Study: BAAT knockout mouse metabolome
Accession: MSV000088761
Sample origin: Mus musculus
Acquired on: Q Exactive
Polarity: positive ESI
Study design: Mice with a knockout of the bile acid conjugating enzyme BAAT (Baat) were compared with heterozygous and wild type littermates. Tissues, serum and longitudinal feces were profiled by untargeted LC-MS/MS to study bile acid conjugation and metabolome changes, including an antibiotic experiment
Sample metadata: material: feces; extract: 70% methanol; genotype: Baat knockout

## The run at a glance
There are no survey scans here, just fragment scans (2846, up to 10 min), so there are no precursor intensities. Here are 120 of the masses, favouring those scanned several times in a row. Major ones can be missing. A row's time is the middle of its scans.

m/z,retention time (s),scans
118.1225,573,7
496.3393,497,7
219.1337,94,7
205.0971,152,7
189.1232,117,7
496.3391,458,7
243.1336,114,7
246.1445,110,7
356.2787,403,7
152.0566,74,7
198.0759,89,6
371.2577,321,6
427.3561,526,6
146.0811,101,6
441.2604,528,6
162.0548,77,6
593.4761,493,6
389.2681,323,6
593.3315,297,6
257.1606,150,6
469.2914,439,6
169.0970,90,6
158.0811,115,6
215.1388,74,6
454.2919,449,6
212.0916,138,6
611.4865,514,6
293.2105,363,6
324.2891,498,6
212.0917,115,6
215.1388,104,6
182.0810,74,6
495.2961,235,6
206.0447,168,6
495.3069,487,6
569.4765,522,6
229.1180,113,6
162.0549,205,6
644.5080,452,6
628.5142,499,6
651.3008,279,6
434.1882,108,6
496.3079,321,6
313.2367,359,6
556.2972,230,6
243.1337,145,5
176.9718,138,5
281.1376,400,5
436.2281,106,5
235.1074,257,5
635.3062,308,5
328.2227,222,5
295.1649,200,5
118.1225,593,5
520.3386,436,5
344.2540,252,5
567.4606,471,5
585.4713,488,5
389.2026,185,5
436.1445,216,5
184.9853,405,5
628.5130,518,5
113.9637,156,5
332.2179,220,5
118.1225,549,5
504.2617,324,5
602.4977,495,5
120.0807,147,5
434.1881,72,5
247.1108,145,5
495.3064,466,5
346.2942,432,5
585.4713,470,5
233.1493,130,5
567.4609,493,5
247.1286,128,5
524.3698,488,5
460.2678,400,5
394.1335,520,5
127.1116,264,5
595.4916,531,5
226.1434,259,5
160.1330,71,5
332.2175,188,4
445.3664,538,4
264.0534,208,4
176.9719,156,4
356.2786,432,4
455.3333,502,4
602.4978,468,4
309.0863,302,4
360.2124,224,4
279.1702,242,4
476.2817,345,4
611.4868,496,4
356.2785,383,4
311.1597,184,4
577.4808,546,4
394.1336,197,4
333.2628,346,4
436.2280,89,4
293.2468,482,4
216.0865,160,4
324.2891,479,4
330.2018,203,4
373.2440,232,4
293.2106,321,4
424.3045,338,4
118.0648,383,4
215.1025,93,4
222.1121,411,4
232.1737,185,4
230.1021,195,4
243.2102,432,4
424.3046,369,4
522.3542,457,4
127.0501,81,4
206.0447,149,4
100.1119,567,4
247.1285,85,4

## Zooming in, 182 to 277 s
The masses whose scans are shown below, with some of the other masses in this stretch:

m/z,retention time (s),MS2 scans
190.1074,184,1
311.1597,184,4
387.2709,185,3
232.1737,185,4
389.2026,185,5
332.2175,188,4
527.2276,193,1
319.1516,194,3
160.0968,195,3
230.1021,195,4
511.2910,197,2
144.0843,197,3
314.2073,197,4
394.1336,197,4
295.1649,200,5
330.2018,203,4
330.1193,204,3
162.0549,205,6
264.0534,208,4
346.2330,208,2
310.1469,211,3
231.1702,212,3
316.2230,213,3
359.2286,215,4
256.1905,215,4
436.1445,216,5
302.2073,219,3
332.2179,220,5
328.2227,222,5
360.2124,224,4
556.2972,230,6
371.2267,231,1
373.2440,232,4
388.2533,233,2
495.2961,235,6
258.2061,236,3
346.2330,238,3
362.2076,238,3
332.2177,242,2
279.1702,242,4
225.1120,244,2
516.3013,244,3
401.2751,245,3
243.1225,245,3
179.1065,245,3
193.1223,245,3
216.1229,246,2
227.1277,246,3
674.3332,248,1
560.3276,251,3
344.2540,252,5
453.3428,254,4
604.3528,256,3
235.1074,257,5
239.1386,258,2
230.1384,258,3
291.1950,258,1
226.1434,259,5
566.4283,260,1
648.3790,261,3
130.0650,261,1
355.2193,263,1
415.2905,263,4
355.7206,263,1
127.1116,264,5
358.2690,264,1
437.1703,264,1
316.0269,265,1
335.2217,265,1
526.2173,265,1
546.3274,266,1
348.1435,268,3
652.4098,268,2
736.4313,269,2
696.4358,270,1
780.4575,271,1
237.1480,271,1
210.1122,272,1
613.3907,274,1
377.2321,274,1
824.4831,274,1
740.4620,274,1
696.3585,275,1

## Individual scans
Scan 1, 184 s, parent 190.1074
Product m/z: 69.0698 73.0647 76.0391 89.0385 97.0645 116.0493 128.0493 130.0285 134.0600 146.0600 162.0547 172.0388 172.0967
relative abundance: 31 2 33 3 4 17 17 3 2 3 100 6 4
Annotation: Ion formula C8H16NO4+; adduct and structure open. A better scan would help confirm this.

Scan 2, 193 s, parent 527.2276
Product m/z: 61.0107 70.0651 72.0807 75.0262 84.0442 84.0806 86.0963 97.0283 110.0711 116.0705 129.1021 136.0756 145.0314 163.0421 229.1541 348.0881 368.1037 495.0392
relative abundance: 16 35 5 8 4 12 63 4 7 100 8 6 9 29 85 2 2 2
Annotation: Fragments with one fitting formula: 136.0756 C8H10NO+, 129.1021 C6H13N2O+, 116.0705 C5H10NO2+, 110.0711 C5H8N3+, 86.0963 C5H12N+, 84.0806 C5H10N+, 72.0807 C4H10N+, 70.0651 C4H8N+. Often a marker: 86.0963 (leucine or isoleucine immonium), 70.0651 (proline immonium); isomers are possible.

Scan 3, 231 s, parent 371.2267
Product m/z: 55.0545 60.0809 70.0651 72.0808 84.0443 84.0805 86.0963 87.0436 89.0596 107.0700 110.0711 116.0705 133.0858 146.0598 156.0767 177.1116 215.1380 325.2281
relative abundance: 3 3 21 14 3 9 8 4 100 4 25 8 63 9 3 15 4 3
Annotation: Fragments with one fitting formula: 133.0858 C6H13O3+, 116.0705 C5H10NO2+, 110.0711 C5H8N3+, 89.0596 C4H9O2+, 86.0963 C5H12N+, 84.0805 C5H10N+, 72.0808 C4H10N+, 70.0651 C4H8N+. Often a marker: 133.0858 (polyethylene glycol unit), 110.0711 (histidine immonium), 89.0596 (polyethylene glycol unit); isomers are possible.

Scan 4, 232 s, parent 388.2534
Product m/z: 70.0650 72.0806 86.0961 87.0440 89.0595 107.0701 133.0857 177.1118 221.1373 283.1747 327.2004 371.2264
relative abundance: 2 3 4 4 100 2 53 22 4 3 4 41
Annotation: [M+NH4]+ of C16H34O9: Octaethylene glycol, OCCOCCOCCOCCOCCOCCOCCOCCO. Class: Organooxygen compounds.
Fragment ions:
- 371.2264: C16H35O9+ (loss of NH3)
- 177.1118: C8H17O4+ from *CCOCCOCCOCCO
- 133.0857: C6H13O3+ from *CCOCCOCCO
- 89.0595: C4H9O2+ from *CCOCCO
- 87.0440: C4H7O2+
Candidates for C16H34O9 [M+NH4]+, with the chance of each:
- Octaethylene glycol, OCCOCCOCCOCCOCCOCCOCCOCCO: 91%
- something else: 9%

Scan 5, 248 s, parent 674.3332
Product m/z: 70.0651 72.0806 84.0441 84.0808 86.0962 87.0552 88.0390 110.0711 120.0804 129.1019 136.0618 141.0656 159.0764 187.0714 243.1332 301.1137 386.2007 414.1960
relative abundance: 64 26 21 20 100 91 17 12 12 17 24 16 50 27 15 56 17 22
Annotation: Fragments with one fitting formula: 159.0764 C6H11N2O3+, 141.0656 C6H9N2O2+, 136.0618 C5H6N5+, 129.1019 C6H13N2O+, 120.0804 C8H10N+, 110.0711 C5H8N3+, 88.0390 C3H6NO2+, 87.0552 C3H7N2O+, 86.0962 C5H12N+, 84.0808 C5H10N+, 84.0441 C4H6NO+, 72.0806 C4H10N+, 70.0651 C4H8N+. Often a marker: 136.0618 (protonated adenine), 86.0962 (leucine or isoleucine immonium), 84.0808 (lysine or pipecolate immonium); isomers are possible.

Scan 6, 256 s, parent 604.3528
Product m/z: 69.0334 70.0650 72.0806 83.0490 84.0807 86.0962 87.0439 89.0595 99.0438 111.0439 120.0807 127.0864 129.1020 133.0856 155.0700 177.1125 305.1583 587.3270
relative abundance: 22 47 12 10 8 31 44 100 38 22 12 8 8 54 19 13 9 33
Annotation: Tentative composition C26H54NO14+.
Fragment ions:
- 587.3270: C26H51O14+ (loss of NH3)
- 305.1583: C14H25O7+
- 177.1125: C8H17O4+
- 155.0700: C8H11O3+
- 133.0856: C6H13O3+
- 111.0439: C6H7O2+
- 99.0438: C5H7O2+
- 89.0595: C4H9O2+
- 87.0439: C4H7O2+
- 83.0490: C5H7O+
- 69.0334: C4H5O+

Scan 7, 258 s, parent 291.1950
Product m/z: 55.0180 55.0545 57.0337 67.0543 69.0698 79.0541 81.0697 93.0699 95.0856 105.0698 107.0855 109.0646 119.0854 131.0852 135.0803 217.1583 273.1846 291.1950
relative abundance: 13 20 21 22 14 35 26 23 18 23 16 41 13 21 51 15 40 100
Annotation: Precursor loses H2O to 273.1846. Fragments with one fitting formula: 135.0803 C9H11O+, 131.0852 C10H11+, 119.0854 C9H11+, 109.0646 C7H9O+, 107.0855 C8H11+, 105.0698 C8H9+, 95.0856 C7H11+, 93.0699 C7H9+, 81.0697 C6H9+, 79.0541 C6H7+, 69.0698 C5H9+, 67.0543 C5H7+, 57.0337 C3H5O+, 55.0545 C4H7+, 55.0180 C3H3O+.

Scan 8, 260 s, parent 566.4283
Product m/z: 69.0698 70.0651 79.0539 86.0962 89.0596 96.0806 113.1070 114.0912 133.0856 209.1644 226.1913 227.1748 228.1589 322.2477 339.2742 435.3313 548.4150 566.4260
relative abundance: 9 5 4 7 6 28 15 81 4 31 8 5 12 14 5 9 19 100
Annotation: Tentative composition C30H56N5O5+. Class: Lactams.
Fragment ions:
- 566.4260: C30H56N5O5+ (precursor)
- 548.4150: C30H54N5O4+ (loss of H2O)
- 435.3313: C24H43N4O3+
- 339.2742: C18H35N4O2+
- 322.2477: C18H32N3O2+
- 228.1589: C12H22NO3+
- 227.1748: C12H23N2O2+
- 226.1913: C12H24N3O+
- 209.1644: C12H21N2O+
- 114.0912: C6H12NO+
- 113.1070: C6H13N2+
- 96.0806: C6H10N+
- 86.0962: C5H12N+
- 79.0539: C6H7+
- 70.0651: C4H8N+
- 69.0698: C5H9+
Candidates for C30H55N5O5 [M+H]+, with the chance of each:
- O=C1CCCCCNC(=O)CCCCCNC(=O)CCCCCNC(=O)CCCCCNC(=O)CCCCCN1: 48%
- something else: 52%

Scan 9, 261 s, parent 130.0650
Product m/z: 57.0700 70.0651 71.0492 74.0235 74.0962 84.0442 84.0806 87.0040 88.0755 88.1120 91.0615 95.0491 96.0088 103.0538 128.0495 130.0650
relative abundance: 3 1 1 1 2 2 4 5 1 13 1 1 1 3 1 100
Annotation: Ion formula C9H8N+; adduct and structure open. A better scan would help confirm this.

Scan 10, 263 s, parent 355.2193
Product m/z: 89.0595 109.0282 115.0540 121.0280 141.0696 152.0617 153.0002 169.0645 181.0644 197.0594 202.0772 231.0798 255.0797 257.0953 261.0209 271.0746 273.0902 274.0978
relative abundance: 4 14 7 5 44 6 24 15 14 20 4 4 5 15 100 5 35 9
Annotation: Likely calcium adduct ion: CaC16H35N4S+.

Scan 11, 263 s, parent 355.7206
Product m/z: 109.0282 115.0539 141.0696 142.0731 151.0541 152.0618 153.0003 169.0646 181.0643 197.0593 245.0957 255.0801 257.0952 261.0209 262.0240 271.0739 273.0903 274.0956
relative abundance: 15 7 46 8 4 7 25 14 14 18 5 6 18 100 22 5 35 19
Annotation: Fragments with one fitting formula: 141.0696 C11H9+, 115.0539 C9H7+, 109.0282 C6H5O2+.

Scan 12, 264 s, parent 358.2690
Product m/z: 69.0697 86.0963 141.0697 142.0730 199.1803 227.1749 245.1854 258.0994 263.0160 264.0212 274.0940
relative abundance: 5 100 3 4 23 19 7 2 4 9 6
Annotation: Ion C18H36N3O4+, likely [M+H]+ of C18H35N3O4; structure open.
Fragment ions:
- 245.1854: C12H25N2O3+
- 227.1749: C12H23N2O2+
- 199.1803: C11H23N2O+
- 86.0963: C5H12N+
- 69.0697: C5H9+
Candidates for C18H35N3O4 [M+H]+, with the chance of each:
- Ile-Ile-Ile, CCC(C)C(N)C(=O)NC(C(=O)NC(C(=O)O)C(C)CC)C(C)CC: 9%
- Leu-leu-leu, CC(C)CC(N)C(=O)NC(CC(C)C)C(=O)NC(CC(C)C)C(=O)O: 8%
- Ile-Leu-Ile, CCC(C)C(N)C(=O)NC(CC(C)C)C(=O)NC(C(=O)O)C(C)CC: 4%
- Ile-Ile-Leu, CCC(C)C(N)C(=O)NC(C(=O)NC(CC(C)C)C(=O)O)C(C)CC: 3%
- something else: 76%

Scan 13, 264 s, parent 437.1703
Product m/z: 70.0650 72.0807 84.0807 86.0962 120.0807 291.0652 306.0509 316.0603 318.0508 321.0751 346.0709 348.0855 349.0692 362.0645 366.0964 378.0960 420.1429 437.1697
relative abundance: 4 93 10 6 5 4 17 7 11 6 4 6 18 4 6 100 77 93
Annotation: Ion C24H25N2O6+, likely [M+H]+ of C24H24N2O6; structure open.
Fragment ions:
- 437.1697: C24H25N2O6+ (precursor)
- 420.1429: C24H22NO6+ (loss of NH3)
- 378.0960: C21H16NO6+ (loss of C3H9N)
- 366.0964: C20H16NO6+ (loss of C4H9N)
- 349.0692: C20H13O6+ (loss of C4H12N2)
- 348.0855: C20H14NO5+ (loss of C4H11NO)
- 321.0751: C19H13O5+
- 318.0508: C19H10O5+•
- 306.0509: C18H10O5+•
- 291.0652: C18H11O4+
- 120.0807: C8H10N+
- 86.0962: C5H12N+
- 84.0807: C5H10N+
- 72.0807: C4H10N+
- 70.0650: C4H8N+

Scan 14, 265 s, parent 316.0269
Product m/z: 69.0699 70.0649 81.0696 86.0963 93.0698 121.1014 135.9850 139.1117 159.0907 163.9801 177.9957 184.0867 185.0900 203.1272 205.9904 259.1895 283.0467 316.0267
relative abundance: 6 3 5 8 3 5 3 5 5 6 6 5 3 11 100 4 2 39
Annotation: Tentative formulas, best first: C15H10NO5S+, score 0.29. Fragments with one fitting formula: 86.0963 C5H12N+, 81.0696 C6H9+, 69.0699 C5H9+.

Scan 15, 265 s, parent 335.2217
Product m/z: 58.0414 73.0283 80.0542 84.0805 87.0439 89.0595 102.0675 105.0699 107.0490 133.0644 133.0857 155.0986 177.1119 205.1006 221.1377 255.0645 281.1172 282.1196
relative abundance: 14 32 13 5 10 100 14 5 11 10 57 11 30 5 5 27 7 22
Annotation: Tentatively Prostaglandin J2, CCCCCC(O)C=CC1C(=O)C=CC1CC=CCCCC(=O)O (C20H30O4, [M+H]+). A better scan would help confirm this.
Fragment ions:
- 133.0644: C9H9O+
- 107.0490: C7H7O+
- 105.0699: C8H9+
- 87.0439: C4H7O2+
- 73.0283: C3H5O2+
Candidates for C20H30O4 [M+H]+, with the chance of each:
- Prostaglandin J2, CCCCCC(O)C=CC1C(=O)C=CC1CC=CCCCC(=O)O: 51%
- something else: 49%

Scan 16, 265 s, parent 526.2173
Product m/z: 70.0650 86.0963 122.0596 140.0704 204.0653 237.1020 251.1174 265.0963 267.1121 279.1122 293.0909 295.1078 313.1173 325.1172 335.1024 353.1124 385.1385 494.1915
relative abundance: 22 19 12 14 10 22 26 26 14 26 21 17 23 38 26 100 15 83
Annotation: Tentative formulas, best first: C27H32N3O8+, score 0.33. Precursor loses CH4O to 494.1915. Fragments with one fitting formula: 140.0704 C7H10NO2+, 122.0596 C7H8NO+, 86.0963 C5H12N+, 70.0650 C4H8N+. Often a marker: 86.0963 (leucine or isoleucine immonium), 70.0650 (proline immonium); isomers are possible.

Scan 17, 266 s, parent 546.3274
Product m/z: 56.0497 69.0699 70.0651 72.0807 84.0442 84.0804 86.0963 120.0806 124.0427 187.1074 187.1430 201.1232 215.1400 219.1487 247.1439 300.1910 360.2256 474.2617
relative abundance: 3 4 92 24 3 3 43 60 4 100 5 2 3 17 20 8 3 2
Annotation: Ion C28H44N5O6+, likely [M+H]+ of C28H43N5O6; structure open. Class: Polypeptides.
Fragment ions:
- 300.1910: C14H26N3O4+
- 247.1439: C14H19N2O2+
- 219.1487: C13H19N2O+
- 187.1430: C9H19N2O2+
- 187.1074: C8H15N2O3+
- 120.0806: C8H10N+
- 86.0963: C5H12N+
- 72.0807: C4H10N+
- 70.0651: C4H8N+
- 69.0699: C5H9+

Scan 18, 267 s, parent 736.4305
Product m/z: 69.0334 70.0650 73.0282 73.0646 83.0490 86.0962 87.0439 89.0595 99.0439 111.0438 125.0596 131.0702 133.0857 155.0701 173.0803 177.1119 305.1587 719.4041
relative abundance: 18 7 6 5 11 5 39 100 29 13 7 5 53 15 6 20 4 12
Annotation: Ion C32H66NO17+, likely [M+NH4]+ of C32H62O17; structure open.
Fragment ions:
- 719.4041: C32H63O17+ (loss of NH3)
- 305.1587: C14H25O7+
- 177.1119: C8H17O4+
- 173.0803: C8H13O4+
- 155.0701: C8H11O3+
- 133.0857: C6H13O3+
- 131.0702: C6H11O3+
- 125.0596: C7H9O2+
- 111.0438: C6H7O2+
- 99.0439: C5H7O2+
- 89.0595: C4H9O2+
- 87.0439: C4H7O2+
- 83.0490: C5H7O+
- 73.0646: C4H9O+
- 73.0282: C3H5O2+
- 69.0334: C4H5O+
Candidates for C32H62O17 [M+NH4]+, with the chance of each:
- OCCOCCOCCOCCOCCOCCOCCOC1COC2C(OCCOCCOCCOCCOCCOCCO)COC12 (in silico): 12%
- something else: 88%

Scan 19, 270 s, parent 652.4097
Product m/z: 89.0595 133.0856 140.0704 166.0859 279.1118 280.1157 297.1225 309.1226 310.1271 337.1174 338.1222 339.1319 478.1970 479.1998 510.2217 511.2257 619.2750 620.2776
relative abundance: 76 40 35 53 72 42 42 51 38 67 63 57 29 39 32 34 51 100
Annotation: Tentative composition C28H62NO15+. A better scan would help confirm this.

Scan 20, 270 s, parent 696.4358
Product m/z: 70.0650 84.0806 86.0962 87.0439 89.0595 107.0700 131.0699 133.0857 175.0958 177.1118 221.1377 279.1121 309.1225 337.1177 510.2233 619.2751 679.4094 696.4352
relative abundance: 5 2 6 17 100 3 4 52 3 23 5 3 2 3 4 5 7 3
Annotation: Tentatively HO-PEG15-OH, OCCOCCOCCOCCOCCOCCOCCOCCOCCOCCOCCOCCOCCOCCOCCO (C30H62O16, [M+NH4]+).
Fragment ions:
- 696.4352: C30H66NO16+ (precursor)
- 679.4094: C30H63O16+ (loss of NH3)
- 221.1377: C10H21O5+
- 177.1118: C8H17O4+
- 133.0857: C6H13O3+
- 131.0699: C6H11O3+
- 89.0595: C4H9O2+
- 87.0439: C4H7O2+
Candidates for C30H62O16 [M+NH4]+, with the chance of each:
- HO-PEG15-OH, OCCOCCOCCOCCOCCOCCOCCOCCOCCOCCOCCOCCOCCOCCOCCO: 51%
- something else: 49%

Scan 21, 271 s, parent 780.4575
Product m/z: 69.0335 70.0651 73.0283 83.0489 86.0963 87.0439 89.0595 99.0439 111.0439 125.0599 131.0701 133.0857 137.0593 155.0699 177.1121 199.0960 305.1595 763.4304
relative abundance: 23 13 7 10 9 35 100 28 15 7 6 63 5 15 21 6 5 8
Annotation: Fragments with one fitting formula: 155.0699 C8H11O3+, 133.0857 C6H13O3+, 131.0701 C6H11O3+, 125.0599 C7H9O2+, 111.0439 C6H7O2+, 99.0439 C5H7O2+, 89.0595 C4H9O2+, 87.0439 C4H7O2+, 86.0963 C5H12N+, 83.0489 C5H7O+, 73.0283 C3H5O2+, 70.0651 C4H8N+, 69.0335 C4H5O+. Often a marker: 133.0857 (polyethylene glycol unit), 89.0595 (polyethylene glycol unit); isomers are possible.

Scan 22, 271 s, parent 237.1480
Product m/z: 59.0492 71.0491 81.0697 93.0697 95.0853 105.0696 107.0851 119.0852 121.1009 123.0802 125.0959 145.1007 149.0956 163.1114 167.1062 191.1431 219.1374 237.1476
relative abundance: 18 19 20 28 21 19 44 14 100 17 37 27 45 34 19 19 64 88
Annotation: Ion formula C14H21O3+; adduct and structure open.
Fragment ions:
- 237.1476: C14H21O3+ (precursor)
- 219.1374: C14H19O2+ (loss of H2O)
- 191.1431: C13H19O+ (loss of CH2O2)
- 167.1062: C10H15O2+ (loss of C4H6O)
- 163.1114: C11H15O+ (loss of C3H6O2)
- 149.0956: C10H13O+ (loss of C4H8O2)
- 145.1007: C11H13+ (loss of C3H8O3)
- 125.0959: C8H13O+
- 123.0802: C8H11O+
- 121.1009: C9H13+
- 119.0852: C9H11+
- 107.0851: C8H11+
- 105.0696: C8H9+
- 95.0853: C7H11+
- 93.0697: C7H9+
- 81.0697: C6H9+
- 71.0491: C4H7O+
- 59.0492: C3H7O+

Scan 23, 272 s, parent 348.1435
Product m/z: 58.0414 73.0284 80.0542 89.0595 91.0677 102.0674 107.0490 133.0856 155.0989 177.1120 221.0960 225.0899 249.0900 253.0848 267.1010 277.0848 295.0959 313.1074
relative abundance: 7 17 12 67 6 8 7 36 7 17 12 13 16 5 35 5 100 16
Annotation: Tentative composition C18H22NO6+.
Fragment ions:
- 313.1074: C18H17O5+ (loss of H2O + NH3)
- 295.0959: C18H15O4+ (loss of 2 H2O + NH3)
- 277.0848: C18H13O3+
- 267.1010: C17H15O3+
- 253.0848: C16H13O3+
- 249.0900: C17H13O2+
- 225.0899: C15H13O2+
- 221.0960: C16H13O+
- 177.1120: C8H17O4+
- 133.0856: C6H13O3+
- 107.0490: C7H7O+
- 89.0595: C4H9O2+
- 73.0284: C3H5O2+

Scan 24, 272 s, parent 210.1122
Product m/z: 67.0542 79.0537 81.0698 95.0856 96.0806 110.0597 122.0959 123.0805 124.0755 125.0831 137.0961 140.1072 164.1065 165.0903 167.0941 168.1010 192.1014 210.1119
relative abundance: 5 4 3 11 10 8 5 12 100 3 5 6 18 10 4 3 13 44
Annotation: Ion C11H16NO3+, likely [M+H]+ of C11H15NO3; structure open.
Fragment ions:
- 210.1119: C11H16NO3+ (precursor)
- 192.1014: C11H14NO2+ (loss of H2O)
- 165.0903: C10H13O2+ (loss of CH3NO)
- 164.1065: C10H14NO+ (loss of CH2O2)
- 140.1072: C8H14NO+ (loss of C3H2O2)
- 137.0961: C9H13O+ (loss of C2H3NO2)
- 124.0755: C7H10NO+ (loss of C4H6O2)
- 123.0805: C8H11O+ (loss of C3H5NO2)
- 122.0959: C8H12N+ (loss of C3H4O3)
- 110.0597: C6H8NO+
- 96.0806: C6H10N+
- 95.0856: C7H11+
- 67.0542: C5H7+

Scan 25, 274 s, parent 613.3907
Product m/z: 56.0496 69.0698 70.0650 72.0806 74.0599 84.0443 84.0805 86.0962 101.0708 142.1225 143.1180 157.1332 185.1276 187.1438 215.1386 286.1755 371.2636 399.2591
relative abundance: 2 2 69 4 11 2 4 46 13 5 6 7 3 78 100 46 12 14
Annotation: Tentatively CCC(C)C(NC(=O)C(N)C(C)O)C(=O)NC(CC(C)C)C(=O)NC(C)C(=O)N1CCCC1C(=O)NC(C(=O)O)C(C)C or a related isomer (C29H52N6O8, [M+H]+).
Fragment ions:
- 399.2591: C19H35N4O5+
- 371.2636: C18H35N4O4+
- 286.1755: C13H24N3O4+
- 215.1386: C10H19N2O3+
- 187.1438: C9H19N2O2+
- 157.1332: C8H17N2O+
- 143.1180: C7H15N2O+
- 142.1225: C8H16NO+
- 101.0708: C4H9N2O+
- 86.0962: C5H12N+
- 84.0805: C5H10N+
- 74.0599: C3H8NO+
- 72.0806: C4H10N+
- 70.0650: C4H8N+

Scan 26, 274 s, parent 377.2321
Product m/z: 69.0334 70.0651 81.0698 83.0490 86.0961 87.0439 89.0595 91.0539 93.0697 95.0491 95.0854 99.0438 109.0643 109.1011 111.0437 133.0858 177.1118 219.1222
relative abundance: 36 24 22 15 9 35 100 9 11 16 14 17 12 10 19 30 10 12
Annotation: Fragments with one fitting formula: 133.0858 C6H13O3+, 111.0437 C6H7O2+, 109.1011 C8H13+, 109.0643 C7H9O+, 99.0438 C5H7O2+, 95.0854 C7H11+, 95.0491 C6H7O+, 93.0697 C7H9+, 91.0539 C7H7+, 89.0595 C4H9O2+, 87.0439 C4H7O2+, 86.0961 C5H12N+, 83.0490 C5H7O+, 81.0698 C6H9+, 70.0651 C4H8N+, 69.0334 C4H5O+. Often a marker: 133.0858 (polyethylene glycol unit), 89.0595 (polyethylene glycol unit), 70.0651 (proline immonium); isomers are possible.

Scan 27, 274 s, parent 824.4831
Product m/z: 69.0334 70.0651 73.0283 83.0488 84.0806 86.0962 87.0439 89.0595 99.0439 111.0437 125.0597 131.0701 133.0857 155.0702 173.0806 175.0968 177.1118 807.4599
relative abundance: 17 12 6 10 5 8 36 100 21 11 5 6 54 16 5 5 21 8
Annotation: Tentative composition C36H74NO19+.
Fragment ions:
- 807.4599: C36H71O19+ (loss of NH3)
- 177.1118: C8H17O4+
- 175.0968: C8H15O4+
- 173.0806: C8H13O4+
- 155.0702: C8H11O3+
- 133.0857: C6H13O3+
- 131.0701: C6H11O3+
- 125.0597: C7H9O2+
- 111.0437: C6H7O2+
- 99.0439: C5H7O2+
- 89.0595: C4H9O2+
- 87.0439: C4H7O2+
- 83.0488: C5H7O+
- 73.0283: C3H5O2+
- 69.0334: C4H5O+
Candidates for C36H70O19 [M+NH4]+, with the chance of each:
- OCCOCCOCCOCCOCCOCCOCCOCCOC1COC2C(OCCOCCOCCOCCOCCOCCOCCO)COC12 (in silico): 9%
- OCCOCCOCCOCCOCCOCCOCCOCCOCCOC1COC2C(OCCOCCOCCOCCOCCOCCO)COC12 (in silico): 3%
- something else: 88%

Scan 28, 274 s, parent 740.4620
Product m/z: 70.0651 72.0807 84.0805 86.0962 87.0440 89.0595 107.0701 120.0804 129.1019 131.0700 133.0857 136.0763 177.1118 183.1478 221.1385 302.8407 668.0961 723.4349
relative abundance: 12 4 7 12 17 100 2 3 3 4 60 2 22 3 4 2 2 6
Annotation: Likely HO-PEG16-OH, OCCOCCOCCOCCOCCOCCOCCOCCOCCOCCOCCOCCOCCOCCOCCOCCO (C32H66O17, [M+NH4]+). Class: Organooxygen compounds.
Fragment ions:
- 723.4349: C32H67O17+ (loss of NH3)
- 221.1385: C10H21O5+ from *CCOCCOCCOCCOCCO
- 177.1118: C8H17O4+ from *CCOCCOCCOCCO
- 133.0857: C6H13O3+ from *CCOCCOCCO
- 89.0595: C4H9O2+ from *CCOCCO
- 87.0440: C4H7O2+
Candidates for C32H66O17 [M+NH4]+, with the chance of each:
- HO-PEG16-OH, OCCOCCOCCOCCOCCOCCOCCOCCOCCOCCOCCOCCOCCOCCOCCOCCO: 81%
- something else: 19%

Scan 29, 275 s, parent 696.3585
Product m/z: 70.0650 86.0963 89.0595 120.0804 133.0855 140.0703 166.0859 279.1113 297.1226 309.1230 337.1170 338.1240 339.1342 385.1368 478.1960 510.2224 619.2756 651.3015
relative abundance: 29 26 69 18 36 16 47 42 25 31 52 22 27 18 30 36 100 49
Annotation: Tentative composition C34H51N5NaO9+. This ion alone may not settle the call.
Fragment ions:
- 651.3015: C32H44N4NaO9+ (loss of C2H7N)
- 510.2224: C27H32N3O7+
- 385.1368: C18H22N2NaO6+
- 337.1170: C19H17N2O4+
- 309.1230: C18H17N2O3+
- 297.1226: C17H17N2O3+
- 166.0859: C9H12NO2+
- 140.0703: C7H10NO2+
- 120.0804: C8H10N+
- 86.0963: C5H12N+
- 70.0650: C4H8N+

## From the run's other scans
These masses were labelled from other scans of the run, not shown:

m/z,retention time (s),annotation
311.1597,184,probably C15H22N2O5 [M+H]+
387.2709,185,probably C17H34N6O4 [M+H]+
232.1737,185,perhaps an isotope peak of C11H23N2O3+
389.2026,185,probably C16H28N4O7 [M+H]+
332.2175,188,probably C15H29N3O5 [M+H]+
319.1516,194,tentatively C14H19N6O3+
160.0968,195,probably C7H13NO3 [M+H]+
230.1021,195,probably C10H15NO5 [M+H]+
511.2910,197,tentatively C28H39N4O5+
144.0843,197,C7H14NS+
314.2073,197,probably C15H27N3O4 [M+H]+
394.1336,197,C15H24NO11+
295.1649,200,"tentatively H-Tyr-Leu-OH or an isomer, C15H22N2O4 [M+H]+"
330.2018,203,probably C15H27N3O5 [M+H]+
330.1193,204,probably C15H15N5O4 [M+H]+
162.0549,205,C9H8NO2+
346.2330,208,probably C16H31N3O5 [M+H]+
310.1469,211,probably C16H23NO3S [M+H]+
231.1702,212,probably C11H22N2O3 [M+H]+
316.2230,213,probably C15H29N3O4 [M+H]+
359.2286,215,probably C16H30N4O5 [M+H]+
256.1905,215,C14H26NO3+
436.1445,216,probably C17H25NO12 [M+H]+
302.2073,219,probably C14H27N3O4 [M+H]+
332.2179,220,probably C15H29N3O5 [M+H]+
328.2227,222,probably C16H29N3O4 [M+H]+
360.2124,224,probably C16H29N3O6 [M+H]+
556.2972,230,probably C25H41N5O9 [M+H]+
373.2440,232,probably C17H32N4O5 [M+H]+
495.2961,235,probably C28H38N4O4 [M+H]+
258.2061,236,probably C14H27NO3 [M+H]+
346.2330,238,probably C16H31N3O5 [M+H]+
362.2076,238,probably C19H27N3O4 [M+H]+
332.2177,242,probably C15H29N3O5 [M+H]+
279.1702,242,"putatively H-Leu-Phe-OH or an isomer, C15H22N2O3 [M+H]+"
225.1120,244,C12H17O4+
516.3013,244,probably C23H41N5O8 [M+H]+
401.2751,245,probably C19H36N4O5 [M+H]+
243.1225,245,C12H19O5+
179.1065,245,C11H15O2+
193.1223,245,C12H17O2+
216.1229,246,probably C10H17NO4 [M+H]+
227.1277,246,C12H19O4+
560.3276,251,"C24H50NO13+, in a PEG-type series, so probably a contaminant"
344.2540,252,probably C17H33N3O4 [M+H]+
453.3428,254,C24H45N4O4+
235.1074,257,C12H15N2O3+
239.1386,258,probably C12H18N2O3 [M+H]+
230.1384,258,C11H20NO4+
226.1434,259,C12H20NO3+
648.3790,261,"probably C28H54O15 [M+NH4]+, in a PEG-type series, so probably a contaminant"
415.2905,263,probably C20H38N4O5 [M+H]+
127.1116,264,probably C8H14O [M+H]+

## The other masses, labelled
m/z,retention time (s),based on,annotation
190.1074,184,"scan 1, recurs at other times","probably C8H16NO4+ (perhaps background, or a peak's tail)"
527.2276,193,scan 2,unknown
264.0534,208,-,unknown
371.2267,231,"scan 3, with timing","probably [M+H]+ of the molecule that gives 388.2533 (Octaethylene glycol), usually a lab contaminant"
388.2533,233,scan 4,"Octaethylene glycol, C16H34O9 [M+NH4]+, usually a lab contaminant"
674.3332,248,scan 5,unknown
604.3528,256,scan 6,"tentatively C26H54NO14+, in a PEG-type series, so probably a contaminant"
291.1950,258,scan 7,unknown
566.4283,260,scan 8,tentatively C30H56N5O5+
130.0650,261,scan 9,probably C9H8N+
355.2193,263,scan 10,probably a calcium adduct ion
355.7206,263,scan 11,unknown
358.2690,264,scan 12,probably C18H35N3O4 [M+H]+
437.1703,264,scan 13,probably C24H24N2O6 [M+H]+
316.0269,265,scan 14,unknown
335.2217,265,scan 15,"tentatively Prostaglandin J2, C20H30O4 [M+H]+"
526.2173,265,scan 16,unknown
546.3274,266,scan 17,probably C28H43N5O6 [M+H]+
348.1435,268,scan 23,tentatively C18H22NO6+
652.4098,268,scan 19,"tentatively C28H62NO15+, in a PEG-type series, so probably a contaminant"
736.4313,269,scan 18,"probably C32H62O17 [M+NH4]+, in a PEG-type series, so probably a contaminant"
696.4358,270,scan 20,"tentatively HO-PEG15-OH, C30H62O16 [M+NH4]+, usually a lab contaminant"
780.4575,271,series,"likely a PEG-type polymer or detergent, one of a series 44.026 Da apart in neutral mass"
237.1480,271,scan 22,C14H21O3+
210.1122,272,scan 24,probably C11H15NO3 [M+H]+
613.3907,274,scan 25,"tentatively CCC(C)C(NC(=O)C(N)C(C)O)C(=O)NC(CC(C)C)C(=O)NC(C)C(=O)N1CCCC1C(=O)NC(C(=O)O)C(C)C or an isomer, C29H52N6O8 [M+H]+"
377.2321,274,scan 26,unknown
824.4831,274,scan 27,"tentatively C36H74NO19+, in a PEG-type series, so probably a contaminant"
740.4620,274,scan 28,"likely HO-PEG16-OH, C32H66O17 [M+NH4]+, usually a lab contaminant"
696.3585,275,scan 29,tentatively C34H51N5NaO9+

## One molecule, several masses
- At 233 s, 2 masses probably come from one molecule, Octaethylene glycol (C16H34O9), usually a lab contaminant: 388.2533 [M+NH4]+ and 371.2267 [M+H]+.